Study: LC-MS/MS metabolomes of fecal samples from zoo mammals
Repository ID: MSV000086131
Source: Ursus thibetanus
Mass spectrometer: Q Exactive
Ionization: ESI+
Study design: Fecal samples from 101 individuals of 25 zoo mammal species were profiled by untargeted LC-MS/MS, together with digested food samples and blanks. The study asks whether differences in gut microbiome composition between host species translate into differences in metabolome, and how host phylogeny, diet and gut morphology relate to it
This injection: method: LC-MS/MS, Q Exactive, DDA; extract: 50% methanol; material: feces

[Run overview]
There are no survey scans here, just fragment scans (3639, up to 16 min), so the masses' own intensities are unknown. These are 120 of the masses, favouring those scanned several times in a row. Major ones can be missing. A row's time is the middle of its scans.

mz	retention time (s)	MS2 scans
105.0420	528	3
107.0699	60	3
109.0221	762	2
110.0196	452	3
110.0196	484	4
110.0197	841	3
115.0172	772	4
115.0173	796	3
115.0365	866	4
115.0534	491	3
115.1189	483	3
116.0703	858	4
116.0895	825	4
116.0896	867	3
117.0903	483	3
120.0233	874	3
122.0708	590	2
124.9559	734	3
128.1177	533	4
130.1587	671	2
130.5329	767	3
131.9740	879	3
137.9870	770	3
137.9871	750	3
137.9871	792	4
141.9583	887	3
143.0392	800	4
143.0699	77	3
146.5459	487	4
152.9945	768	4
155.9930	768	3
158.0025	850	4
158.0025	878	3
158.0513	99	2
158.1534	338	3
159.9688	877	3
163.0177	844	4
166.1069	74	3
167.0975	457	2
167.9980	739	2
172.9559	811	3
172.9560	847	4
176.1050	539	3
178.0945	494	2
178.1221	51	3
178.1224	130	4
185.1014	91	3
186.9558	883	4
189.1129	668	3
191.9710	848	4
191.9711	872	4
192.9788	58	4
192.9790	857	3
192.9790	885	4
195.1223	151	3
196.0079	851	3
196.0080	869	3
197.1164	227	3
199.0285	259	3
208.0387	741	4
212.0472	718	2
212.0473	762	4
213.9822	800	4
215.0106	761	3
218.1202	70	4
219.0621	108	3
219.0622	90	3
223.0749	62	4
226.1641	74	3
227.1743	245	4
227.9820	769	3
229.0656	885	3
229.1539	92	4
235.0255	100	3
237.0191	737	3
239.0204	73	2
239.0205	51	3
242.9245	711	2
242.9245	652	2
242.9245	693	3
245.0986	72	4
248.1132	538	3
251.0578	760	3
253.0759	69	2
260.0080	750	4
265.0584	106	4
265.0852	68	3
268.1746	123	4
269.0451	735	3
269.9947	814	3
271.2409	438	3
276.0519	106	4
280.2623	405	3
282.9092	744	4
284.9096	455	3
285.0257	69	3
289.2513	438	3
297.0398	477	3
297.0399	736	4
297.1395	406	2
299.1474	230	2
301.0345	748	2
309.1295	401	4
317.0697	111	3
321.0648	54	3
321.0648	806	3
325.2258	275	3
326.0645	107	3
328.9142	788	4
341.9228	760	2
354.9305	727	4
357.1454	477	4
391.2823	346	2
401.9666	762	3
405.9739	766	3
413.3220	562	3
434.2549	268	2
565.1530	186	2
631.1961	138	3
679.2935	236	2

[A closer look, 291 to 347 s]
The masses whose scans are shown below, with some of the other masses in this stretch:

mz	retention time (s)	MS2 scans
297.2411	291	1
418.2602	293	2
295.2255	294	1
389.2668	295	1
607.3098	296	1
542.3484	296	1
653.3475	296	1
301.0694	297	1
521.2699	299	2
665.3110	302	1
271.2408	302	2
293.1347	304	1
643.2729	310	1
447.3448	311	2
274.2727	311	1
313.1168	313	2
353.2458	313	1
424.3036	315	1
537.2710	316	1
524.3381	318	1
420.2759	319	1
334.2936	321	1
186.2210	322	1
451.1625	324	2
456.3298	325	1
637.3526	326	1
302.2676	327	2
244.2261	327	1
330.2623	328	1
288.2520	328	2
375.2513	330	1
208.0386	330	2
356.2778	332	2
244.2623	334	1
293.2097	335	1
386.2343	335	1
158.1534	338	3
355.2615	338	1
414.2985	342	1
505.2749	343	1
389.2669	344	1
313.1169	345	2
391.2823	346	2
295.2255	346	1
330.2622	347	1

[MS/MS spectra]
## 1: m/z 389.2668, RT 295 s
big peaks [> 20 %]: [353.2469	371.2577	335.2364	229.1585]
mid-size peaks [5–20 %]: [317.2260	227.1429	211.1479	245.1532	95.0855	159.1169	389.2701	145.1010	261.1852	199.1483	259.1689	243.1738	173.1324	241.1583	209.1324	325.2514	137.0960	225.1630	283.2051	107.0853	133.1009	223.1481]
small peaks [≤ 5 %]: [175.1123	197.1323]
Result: The ion is C24H37O4+.
Peaks:
- m/z 389.2701 C24H37O4+ precursor
- m/z 371.2577 C24H35O3+ (H2O lost)
- m/z 353.2469 C24H33O2+ (2 H2O lost)
- m/z 335.2364 C24H31O+ (3 H2O lost)
- m/z 325.2514 C23H33O+ (CH2O2 + H2O lost)
- m/z 317.2260 C24H29+
- m/z 283.2051 C20H27O+ (C4H10O3 lost)
- m/z 261.1852 C17H25O2+ (C7H12O2 lost)
- m/z 259.1689 C17H23O2+ (C7H14O2 lost)
- m/z 245.1532 C16H21O2+ (C8H16O2 lost)
- m/z 243.1738 C17H23O+ (C7H14O3 lost)
- m/z 241.1583 C17H21O+ (C7H16O3 lost)
- m/z 229.1585 C16H21O+ (C8H16O3 lost)
- m/z 227.1429 C16H19O+ (C8H18O3 lost)
- m/z 225.1630 C17H21+ (C7H16O4 lost)
- m/z 211.1479 C16H19+ (C8H18O4 lost)
- m/z 209.1324 C16H17+
- m/z 199.1483 C15H19+ (C9H18O4 lost)
- m/z 197.1323 C15H17+ (C9H20O4 lost)
- m/z 175.1123 C12H15O+
- m/z 173.1324 C13H17+
- m/z 159.1169 C12H15+
- m/z 145.1010 C11H13+
- m/z 137.0960 C9H13O+
- m/z 133.1009 C10H13+
- m/z 107.0853 C8H11+
- m/z 95.0855 C7H11+

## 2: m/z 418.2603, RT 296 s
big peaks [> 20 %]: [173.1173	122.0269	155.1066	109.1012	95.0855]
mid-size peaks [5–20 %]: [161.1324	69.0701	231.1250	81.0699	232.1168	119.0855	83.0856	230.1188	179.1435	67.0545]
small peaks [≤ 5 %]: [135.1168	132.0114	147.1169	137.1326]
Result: Ion C21H40NO5S+, likely [M+H]+ of C21H39NO5S; structure open.
Peaks:
- m/z 232.1168 C10H18NO5+ (C11H22S lost)
- m/z 179.1435 C12H19O+
- m/z 173.1173 C9H17O3+
- m/z 161.1324 C12H17+
- m/z 155.1066 C9H15O2+
- m/z 147.1169 C11H15+
- m/z 137.1326 C10H17+
- m/z 135.1168 C10H15+
- m/z 132.0114 C4H6NO2S+
- m/z 122.0269 C3H8NO2S+
- m/z 119.0855 C9H11+
- m/z 109.1012 C8H13+
- m/z 95.0855 C7H11+
- m/z 83.0856 C6H11+
- m/z 81.0699 C6H9+
- m/z 69.0701 C5H9+
- m/z 67.0545 C5H7+

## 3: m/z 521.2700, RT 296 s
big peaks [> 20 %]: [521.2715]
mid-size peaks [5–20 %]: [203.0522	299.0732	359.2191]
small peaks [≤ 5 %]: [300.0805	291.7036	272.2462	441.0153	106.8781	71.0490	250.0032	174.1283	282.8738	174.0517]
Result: Ion C26H42NaO9+, likely [M+Na]+ of C26H42O9; structure open.
Peaks:
- m/z 521.2715 C26H42NaO9+ precursor
- m/z 359.2191 C20H32NaO4+ (C6H10O5 lost)
- m/z 299.0732 C11H16NaO8+
- m/z 203.0522 C6H12NaO6+
- m/z 71.0490 C4H7O+

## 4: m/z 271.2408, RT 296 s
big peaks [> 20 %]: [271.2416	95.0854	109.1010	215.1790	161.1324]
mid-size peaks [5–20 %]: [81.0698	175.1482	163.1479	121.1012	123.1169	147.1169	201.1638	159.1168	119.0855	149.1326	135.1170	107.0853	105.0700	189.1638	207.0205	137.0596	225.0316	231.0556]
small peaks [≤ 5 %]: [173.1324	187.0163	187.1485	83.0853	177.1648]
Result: The ion is C20H31+.
Peaks:
- m/z 271.2416 C20H31+ precursor
- m/z 215.1790 C16H23+ (C4H8 lost)
- m/z 201.1638 C15H21+ (C5H10 lost)
- m/z 189.1638 C14H21+ (C6H10 lost)
- m/z 187.1485 C14H19+ (C6H12 lost)
- m/z 175.1482 C13H19+ (C7H12 lost)
- m/z 173.1324 C13H17+ (C7H14 lost)
- m/z 163.1479 C12H19+ (C8H12 lost)
- m/z 161.1324 C12H17+ (C8H14 lost)
- m/z 159.1168 C12H15+ (C8H16 lost)
- m/z 149.1326 C11H17+ (C9H14 lost)
- m/z 147.1169 C11H15+ (C9H16 lost)
- m/z 135.1170 C10H15+ (C10H16 lost)
- m/z 123.1169 C9H15+ (C11H16 lost)
- m/z 121.1012 C9H13+ (C11H18 lost)
- m/z 119.0855 C9H11+ (C11H20 lost)
- m/z 109.1010 C8H13+ (C12H18 lost)
- m/z 107.0853 C8H11+ (C12H20 lost)
- m/z 105.0700 C8H9+ (C12H22 lost)
- m/z 95.0854 C7H11+ (C13H20 lost)
- m/z 83.0853 C6H11+ (C14H20 lost)
- m/z 81.0698 C6H9+ (C14H22 lost)

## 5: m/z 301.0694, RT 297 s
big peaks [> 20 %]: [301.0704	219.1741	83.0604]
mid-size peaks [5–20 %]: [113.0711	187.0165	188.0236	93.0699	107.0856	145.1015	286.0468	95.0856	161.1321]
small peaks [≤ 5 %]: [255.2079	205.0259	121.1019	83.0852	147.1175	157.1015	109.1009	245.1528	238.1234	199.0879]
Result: Low-mass fragments fit 145.1015 C11H13+, 113.0711 C5H9N2O+, 107.0856 C8H11+, 95.0856 C7H11+, 93.0699 C7H9+, 83.0852 C6H11+, 83.0604 C4H7N2+. No formula scored well. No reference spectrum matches.

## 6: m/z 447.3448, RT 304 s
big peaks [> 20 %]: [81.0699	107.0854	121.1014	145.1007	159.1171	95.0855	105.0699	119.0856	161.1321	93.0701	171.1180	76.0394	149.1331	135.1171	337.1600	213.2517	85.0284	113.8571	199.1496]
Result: The ion is C28H47O4+.
Peaks:
- m/z 161.1321 C12H17+
- m/z 159.1171 C12H15+
- m/z 149.1331 C11H17+
- m/z 145.1007 C11H13+
- m/z 135.1171 C10H15+
- m/z 121.1014 C9H13+
- m/z 119.0856 C9H11+
- m/z 107.0854 C8H11+
- m/z 105.0699 C8H9+
- m/z 95.0855 C7H11+
- m/z 93.0701 C7H9+
- m/z 85.0284 C4H5O2+
- m/z 81.0699 C6H9+
Structure candidates for C28H46O4 [M+H]+, most likely first:
- CC(CCC(=O)OC(C)(C)C)C1CCC2C3C(=O)CC4CC(O)CCC4(C)C3CCC12C, p=11%
- CC(CCC(=O)OCC=CCO)C1CCC2C3CCC4CC(O)CCC4(C)C3CCC12C, p=5%
- C=C1C(=CC=C2CCCC3(C)C2CCC3C(C)OCCC(O)(CC)CC)CC(O)CC1O, p=3%
- something else, p=81%

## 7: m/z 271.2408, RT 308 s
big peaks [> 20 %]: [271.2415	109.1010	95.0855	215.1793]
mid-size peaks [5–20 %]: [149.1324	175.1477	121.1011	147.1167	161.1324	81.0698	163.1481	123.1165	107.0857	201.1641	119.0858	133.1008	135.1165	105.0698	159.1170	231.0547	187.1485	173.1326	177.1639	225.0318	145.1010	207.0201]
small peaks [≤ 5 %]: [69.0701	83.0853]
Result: The ion is C20H31+.
Peaks:
- m/z 271.2415 C20H31+ precursor
- m/z 215.1793 C16H23+ (C4H8 lost)
- m/z 201.1641 C15H21+ (C5H10 lost)
- m/z 187.1485 C14H19+ (C6H12 lost)
- m/z 177.1639 C13H21+ (C7H10 lost)
- m/z 175.1477 C13H19+ (C7H12 lost)
- m/z 173.1326 C13H17+ (C7H14 lost)
- m/z 163.1481 C12H19+ (C8H12 lost)
- m/z 161.1324 C12H17+ (C8H14 lost)
- m/z 159.1170 C12H15+ (C8H16 lost)
- m/z 149.1324 C11H17+ (C9H14 lost)
- m/z 147.1167 C11H15+ (C9H16 lost)
- m/z 145.1010 C11H13+ (C9H18 lost)
- m/z 135.1165 C10H15+ (C10H16 lost)
- m/z 133.1008 C10H13+ (C10H18 lost)
- m/z 123.1165 C9H15+ (C11H16 lost)
- m/z 121.1011 C9H13+ (C11H18 lost)
- m/z 119.0858 C9H11+ (C11H20 lost)
- m/z 109.1010 C8H13+ (C12H18 lost)
- m/z 107.0857 C8H11+ (C12H20 lost)
- m/z 105.0698 C8H9+ (C12H22 lost)
- m/z 95.0855 C7H11+ (C13H20 lost)
- m/z 83.0853 C6H11+ (C14H20 lost)
- m/z 81.0698 C6H9+ (C14H22 lost)
- m/z 69.0701 C5H9+

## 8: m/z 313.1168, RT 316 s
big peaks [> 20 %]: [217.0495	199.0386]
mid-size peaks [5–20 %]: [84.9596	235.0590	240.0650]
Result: C17H17N2O4+ fits the precursor's mass; [M+H]+ of C17H16N2O4. Structure not assigned.
Peaks:
- m/z 240.0650 C14H10NO3+ (C3H7NO lost)
- m/z 217.0495 C12H9O4+ (C5H8N2 lost)
- m/z 199.0386 C12H7O3+ (C5H10N2O lost)

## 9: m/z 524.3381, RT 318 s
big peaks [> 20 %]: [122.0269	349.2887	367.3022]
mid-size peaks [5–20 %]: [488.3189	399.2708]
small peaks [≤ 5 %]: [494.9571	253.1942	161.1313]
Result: Ion C29H50NO5S+, likely [M+H]+ of C29H49NO5S; structure open.
Peaks:
- m/z 488.3189 C29H46NO3S+ (2 H2O lost)
- m/z 399.2708 C26H39OS+
- m/z 367.3022 C23H43OS+ (C6H7NO4 lost)
- m/z 349.2887 C26H37+
- m/z 253.1942 C19H25+
- m/z 122.0269 C3H8NO2S+

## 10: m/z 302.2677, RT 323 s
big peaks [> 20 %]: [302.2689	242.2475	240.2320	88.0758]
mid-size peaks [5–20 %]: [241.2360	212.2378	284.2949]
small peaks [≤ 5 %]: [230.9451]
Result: Ion C17H36NO3+, likely [M+H]+ of C17H35NO3; structure open.
Peaks:
- m/z 302.2689 C17H36NO3+ precursor
- m/z 242.2475 C15H32NO+ (C2H4O2 lost)
- m/z 240.2320 C15H30NO+ (C2H6O2 lost)
- m/z 212.2378 C14H30N+ (C3H6O3 lost)
- m/z 88.0758 C4H10NO+
Structure candidates for C17H35NO3 [M+H]+, most likely first:
- 3-[dodecyl(2-hydroxyethyl)amino]propanoic acid, CCCCCCCCCCCCN(CCO)CCC(=O)O, p=25%
- something else, p=75%

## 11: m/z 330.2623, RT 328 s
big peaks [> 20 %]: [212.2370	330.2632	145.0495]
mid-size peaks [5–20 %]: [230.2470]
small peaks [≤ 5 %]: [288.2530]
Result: Ion C18H36NO4+, likely [M+H]+ of C18H35NO4; structure open.
Peaks:
- m/z 330.2632 C18H36NO4+ precursor
- m/z 288.2530 C16H34NO3+ (C2H2O lost)
- m/z 230.2470 C14H32NO+ (C4H4O3 lost)
- m/z 212.2370 C14H30N+ (C4H6O4 lost)
- m/z 145.0495 C6H9O4+ (C12H27N lost)

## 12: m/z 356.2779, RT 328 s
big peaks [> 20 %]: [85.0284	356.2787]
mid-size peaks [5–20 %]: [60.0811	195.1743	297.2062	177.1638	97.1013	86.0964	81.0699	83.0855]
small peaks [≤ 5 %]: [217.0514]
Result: Fragments are those of a acylcarnitine. Mass fits CAR 13:1, C20H37NO4, as [M+H]+.
Peaks:
- m/z 356.2787 C20H38NO4+ precursor
- m/z 297.2062 C17H29O4+ (C3H9N lost)
- m/z 195.1743 C13H23O+ (C7H15NO3 lost)
- m/z 177.1638 C13H21+ (C7H17NO4 lost)
- m/z 97.1013 C7H13+
- m/z 86.0964 C5H12N+
- m/z 85.0284 C4H5O2+
- m/z 83.0855 C6H11+
- m/z 81.0699 C6H9+
- m/z 60.0811 C3H10N+

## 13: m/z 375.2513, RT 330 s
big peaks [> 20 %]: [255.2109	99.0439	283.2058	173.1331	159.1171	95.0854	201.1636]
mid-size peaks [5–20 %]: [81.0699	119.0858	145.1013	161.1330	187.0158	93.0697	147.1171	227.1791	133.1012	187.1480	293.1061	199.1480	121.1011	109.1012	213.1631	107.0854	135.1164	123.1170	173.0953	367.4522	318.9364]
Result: Ion formula probably C23H35O4+. Another ion of the same compound would help confirm this.
Peaks:
- m/z 283.2058 C20H27O+ (C3H8O3 lost)
- m/z 255.2109 C19H27+ (C4H8O4 lost)
- m/z 227.1791 C17H23+ (C6H12O4 lost)
- m/z 213.1631 C16H21+ (C7H14O4 lost)
- m/z 201.1636 C15H21+ (C8H14O4 lost)
- m/z 199.1480 C15H19+ (C8H16O4 lost)
- m/z 187.1480 C14H19+ (C9H16O4 lost)
- m/z 173.1331 C13H17+
- m/z 173.0953 C12H13O+
- m/z 161.1330 C12H17+
- m/z 159.1171 C12H15+
- m/z 147.1171 C11H15+
- m/z 145.1013 C11H13+
- m/z 135.1164 C10H15+
- m/z 133.1012 C10H13+
- m/z 123.1170 C9H15+
- m/z 121.1011 C9H13+
- m/z 119.0858 C9H11+
- m/z 109.1012 C8H13+
- m/z 107.0854 C8H11+
- m/z 99.0439 C5H7O2+
- m/z 95.0854 C7H11+
- m/z 93.0697 C7H9+
- m/z 81.0699 C6H9+

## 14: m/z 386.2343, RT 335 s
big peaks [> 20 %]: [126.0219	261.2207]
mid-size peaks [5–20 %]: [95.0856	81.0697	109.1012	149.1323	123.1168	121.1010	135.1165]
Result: Tentatively the lipid FA 18:3 amide of taurine (C20H35NO4S, [M+H]+).
Peaks:
- m/z 261.2207 C18H29O+ (C2H7NO3S lost)
- m/z 149.1323 C11H17+
- m/z 135.1165 C10H15+
- m/z 126.0219 C2H8NO3S+
- m/z 123.1168 C9H15+
- m/z 121.1010 C9H13+
- m/z 109.1012 C8H13+
- m/z 95.0856 C7H11+
- m/z 81.0697 C6H9+

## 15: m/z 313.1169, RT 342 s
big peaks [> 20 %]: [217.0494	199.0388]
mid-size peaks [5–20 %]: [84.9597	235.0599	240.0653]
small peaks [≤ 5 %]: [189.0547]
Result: Ion C17H17N2O4+; neutral C17H16N2O4, RDBE 11; structure open.
Peaks:
- m/z 240.0653 C14H10NO3+ (C3H7NO lost)
- m/z 217.0494 C12H9O4+ (C5H8N2 lost)
- m/z 199.0388 C12H7O3+ (C5H10N2O lost)
- m/z 189.0547 C11H9O3+ (C6H8N2O lost)

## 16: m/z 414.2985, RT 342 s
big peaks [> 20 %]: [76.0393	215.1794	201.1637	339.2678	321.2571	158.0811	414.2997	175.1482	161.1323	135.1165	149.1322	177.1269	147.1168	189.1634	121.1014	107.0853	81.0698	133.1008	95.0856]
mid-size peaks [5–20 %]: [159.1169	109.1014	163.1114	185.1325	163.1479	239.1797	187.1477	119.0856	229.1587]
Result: The ion is C26H40NO3+.
Peaks:
- m/z 414.2997 C26H40NO3+ precursor
- m/z 339.2678 C24H35O+ (C2H5NO2 lost)
- m/z 321.2571 C24H33+ (C2H7NO3 lost)
- m/z 239.1797 C18H23+ (C8H17NO3 lost)
- m/z 229.1587 C16H21O+ (C10H19NO2 lost)
- m/z 215.1794 C16H23+ (C10H17NO3 lost)
- m/z 201.1637 C15H21+
- m/z 189.1634 C14H21+
- m/z 187.1477 C14H19+
- m/z 185.1325 C14H17+
- m/z 177.1269 C12H17O+
- m/z 175.1482 C13H19+
- m/z 163.1479 C12H19+
- m/z 163.1114 C11H15O+
- m/z 161.1323 C12H17+
- m/z 159.1169 C12H15+
- m/z 158.0811 C7H12NO3+
- m/z 149.1322 C11H17+
- m/z 147.1168 C11H15+
- m/z 135.1165 C10H15+
- m/z 133.1008 C10H13+
- m/z 121.1014 C9H13+
- m/z 119.0856 C9H11+
- m/z 109.1014 C8H13+
- m/z 107.0853 C8H11+
- m/z 95.0856 C7H11+
- m/z 81.0698 C6H9+
- m/z 76.0393 C2H6NO2+

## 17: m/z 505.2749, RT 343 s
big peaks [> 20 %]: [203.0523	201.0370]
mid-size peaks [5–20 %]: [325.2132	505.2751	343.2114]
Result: Ion C26H42NaO8+, likely [M+Na]+ of C26H42O8; structure open.
Peaks:
- m/z 505.2751 C26H42NaO8+ precursor
- m/z 343.2114 C18H31O6+ (C8H11NaO2 lost)
- m/z 325.2132 C20H30NaO2+ (C6H12O6 lost)
- m/z 203.0523 C6H12NaO6+
- m/z 201.0370 C6H10NaO6+

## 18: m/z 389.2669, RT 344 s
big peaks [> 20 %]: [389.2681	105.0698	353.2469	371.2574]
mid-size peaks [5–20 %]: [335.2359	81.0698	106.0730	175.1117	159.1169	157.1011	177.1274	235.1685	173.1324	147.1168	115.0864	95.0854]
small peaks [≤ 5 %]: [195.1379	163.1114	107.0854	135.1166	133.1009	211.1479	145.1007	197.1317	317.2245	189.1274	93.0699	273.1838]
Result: The ion is C24H37O4+. Likely class: Steroids and steroid derivatives.
Peaks:
- m/z 389.2681 C24H37O4+ precursor
- m/z 371.2574 C24H35O3+ (H2O lost)
- m/z 353.2469 C24H33O2+ (2 H2O lost)
- m/z 335.2359 C24H31O+ (3 H2O lost)
- m/z 273.1838 C18H25O2+ (C6H12O2 lost)
- m/z 235.1685 C15H23O2+ (C9H14O2 lost)
- m/z 211.1479 C16H19+ (C8H18O4 lost)
- m/z 197.1317 C15H17+ (C9H20O4 lost)
- m/z 195.1379 C12H19O2+ (C12H18O2 lost)
- m/z 189.1274 C13H17O+
- m/z 177.1274 C12H17O+
- m/z 175.1117 C12H15O+
- m/z 173.1324 C13H17+
- m/z 163.1114 C11H15O+
- m/z 159.1169 C12H15+
- m/z 157.1011 C12H13+
- m/z 147.1168 C11H15+
- m/z 145.1007 C11H13+
- m/z 135.1166 C10H15+
- m/z 133.1009 C10H13+
- m/z 107.0854 C8H11+
- m/z 105.0698 C8H9+
- m/z 95.0854 C7H11+
- m/z 93.0699 C7H9+
- m/z 81.0698 C6H9+
Structure candidates, most likely first:
- 3beta-Hydroxy-7-oxochol-5-en-24-oic Acid, CC(CCC(=O)O)C1CCC2C3C(=O)C=C4CC(O)CCC4(C)C3CCC12C as [M+H]+, p=44%
- CC(CCC(=O)O)C1CCC2C3C(=O)C(O)C4CC(O)CCC4(C)C3CCC12C as [M+H-H2O]+, p=22%
- 3beta-Hydroxy-11-oxo-5beta-chol-8-en-24-oic Acid, CC(CCC(=O)O)C1CCC2C3=C(C(=O)CC21C)C1(C)CCC(O)CC1CC3 as [M+H]+, p=7%
- 3,6-Diketocholanic acid, CC(CCC(=O)O)C1CCC2C3CC(=O)C4CC(=O)CCC4(C)C3CCC12C as [M+H]+, p=6%
- something else, p=21%

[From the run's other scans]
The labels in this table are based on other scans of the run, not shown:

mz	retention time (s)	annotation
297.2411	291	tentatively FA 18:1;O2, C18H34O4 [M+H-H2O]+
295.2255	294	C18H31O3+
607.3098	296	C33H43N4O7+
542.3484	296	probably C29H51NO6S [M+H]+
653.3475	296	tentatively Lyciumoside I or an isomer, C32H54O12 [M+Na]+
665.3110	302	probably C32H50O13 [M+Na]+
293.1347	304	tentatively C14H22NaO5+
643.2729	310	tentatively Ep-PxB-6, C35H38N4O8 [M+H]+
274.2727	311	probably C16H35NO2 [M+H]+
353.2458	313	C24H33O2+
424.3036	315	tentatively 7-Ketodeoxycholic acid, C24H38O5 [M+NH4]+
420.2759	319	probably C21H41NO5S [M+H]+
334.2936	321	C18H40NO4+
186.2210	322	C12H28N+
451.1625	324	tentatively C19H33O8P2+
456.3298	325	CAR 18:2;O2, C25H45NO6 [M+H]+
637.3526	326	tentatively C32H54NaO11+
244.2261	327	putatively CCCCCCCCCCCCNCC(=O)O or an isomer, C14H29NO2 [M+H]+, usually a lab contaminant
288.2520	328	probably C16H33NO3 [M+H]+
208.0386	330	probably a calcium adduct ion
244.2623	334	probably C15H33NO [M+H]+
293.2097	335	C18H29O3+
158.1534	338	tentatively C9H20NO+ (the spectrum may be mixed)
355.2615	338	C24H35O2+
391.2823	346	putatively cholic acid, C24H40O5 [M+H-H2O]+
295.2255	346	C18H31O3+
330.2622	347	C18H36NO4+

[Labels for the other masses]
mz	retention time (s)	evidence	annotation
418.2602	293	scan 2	probably C21H39NO5S [M+H]+
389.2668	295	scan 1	C24H37O4+
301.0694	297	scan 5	no label
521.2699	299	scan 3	probably C26H42O9 [M+Na]+
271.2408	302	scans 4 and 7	C20H31+
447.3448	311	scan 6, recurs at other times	C28H47O4+ (perhaps background, or a peak's tail)
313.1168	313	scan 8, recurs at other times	probably C17H16N2O4 [M+H]+ (perhaps background, or a peak's tail)
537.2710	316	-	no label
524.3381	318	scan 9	probably C29H49NO5S [M+H]+
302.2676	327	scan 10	probably C17H35NO3 [M+H]+
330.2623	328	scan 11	probably C18H35NO4 [M+H]+
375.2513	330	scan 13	tentatively C23H35O4+
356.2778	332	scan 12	CAR 13:1, C20H37NO4 [M+H]+
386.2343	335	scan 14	tentatively FA 18:3 amide of taurine, C20H35NO4S [M+H]+
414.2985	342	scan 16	C26H40NO3+
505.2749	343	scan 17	probably C26H42O8 [M+Na]+
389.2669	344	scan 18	C24H37O4+
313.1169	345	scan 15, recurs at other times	C17H17N2O4+ (perhaps background, or a peak's tail)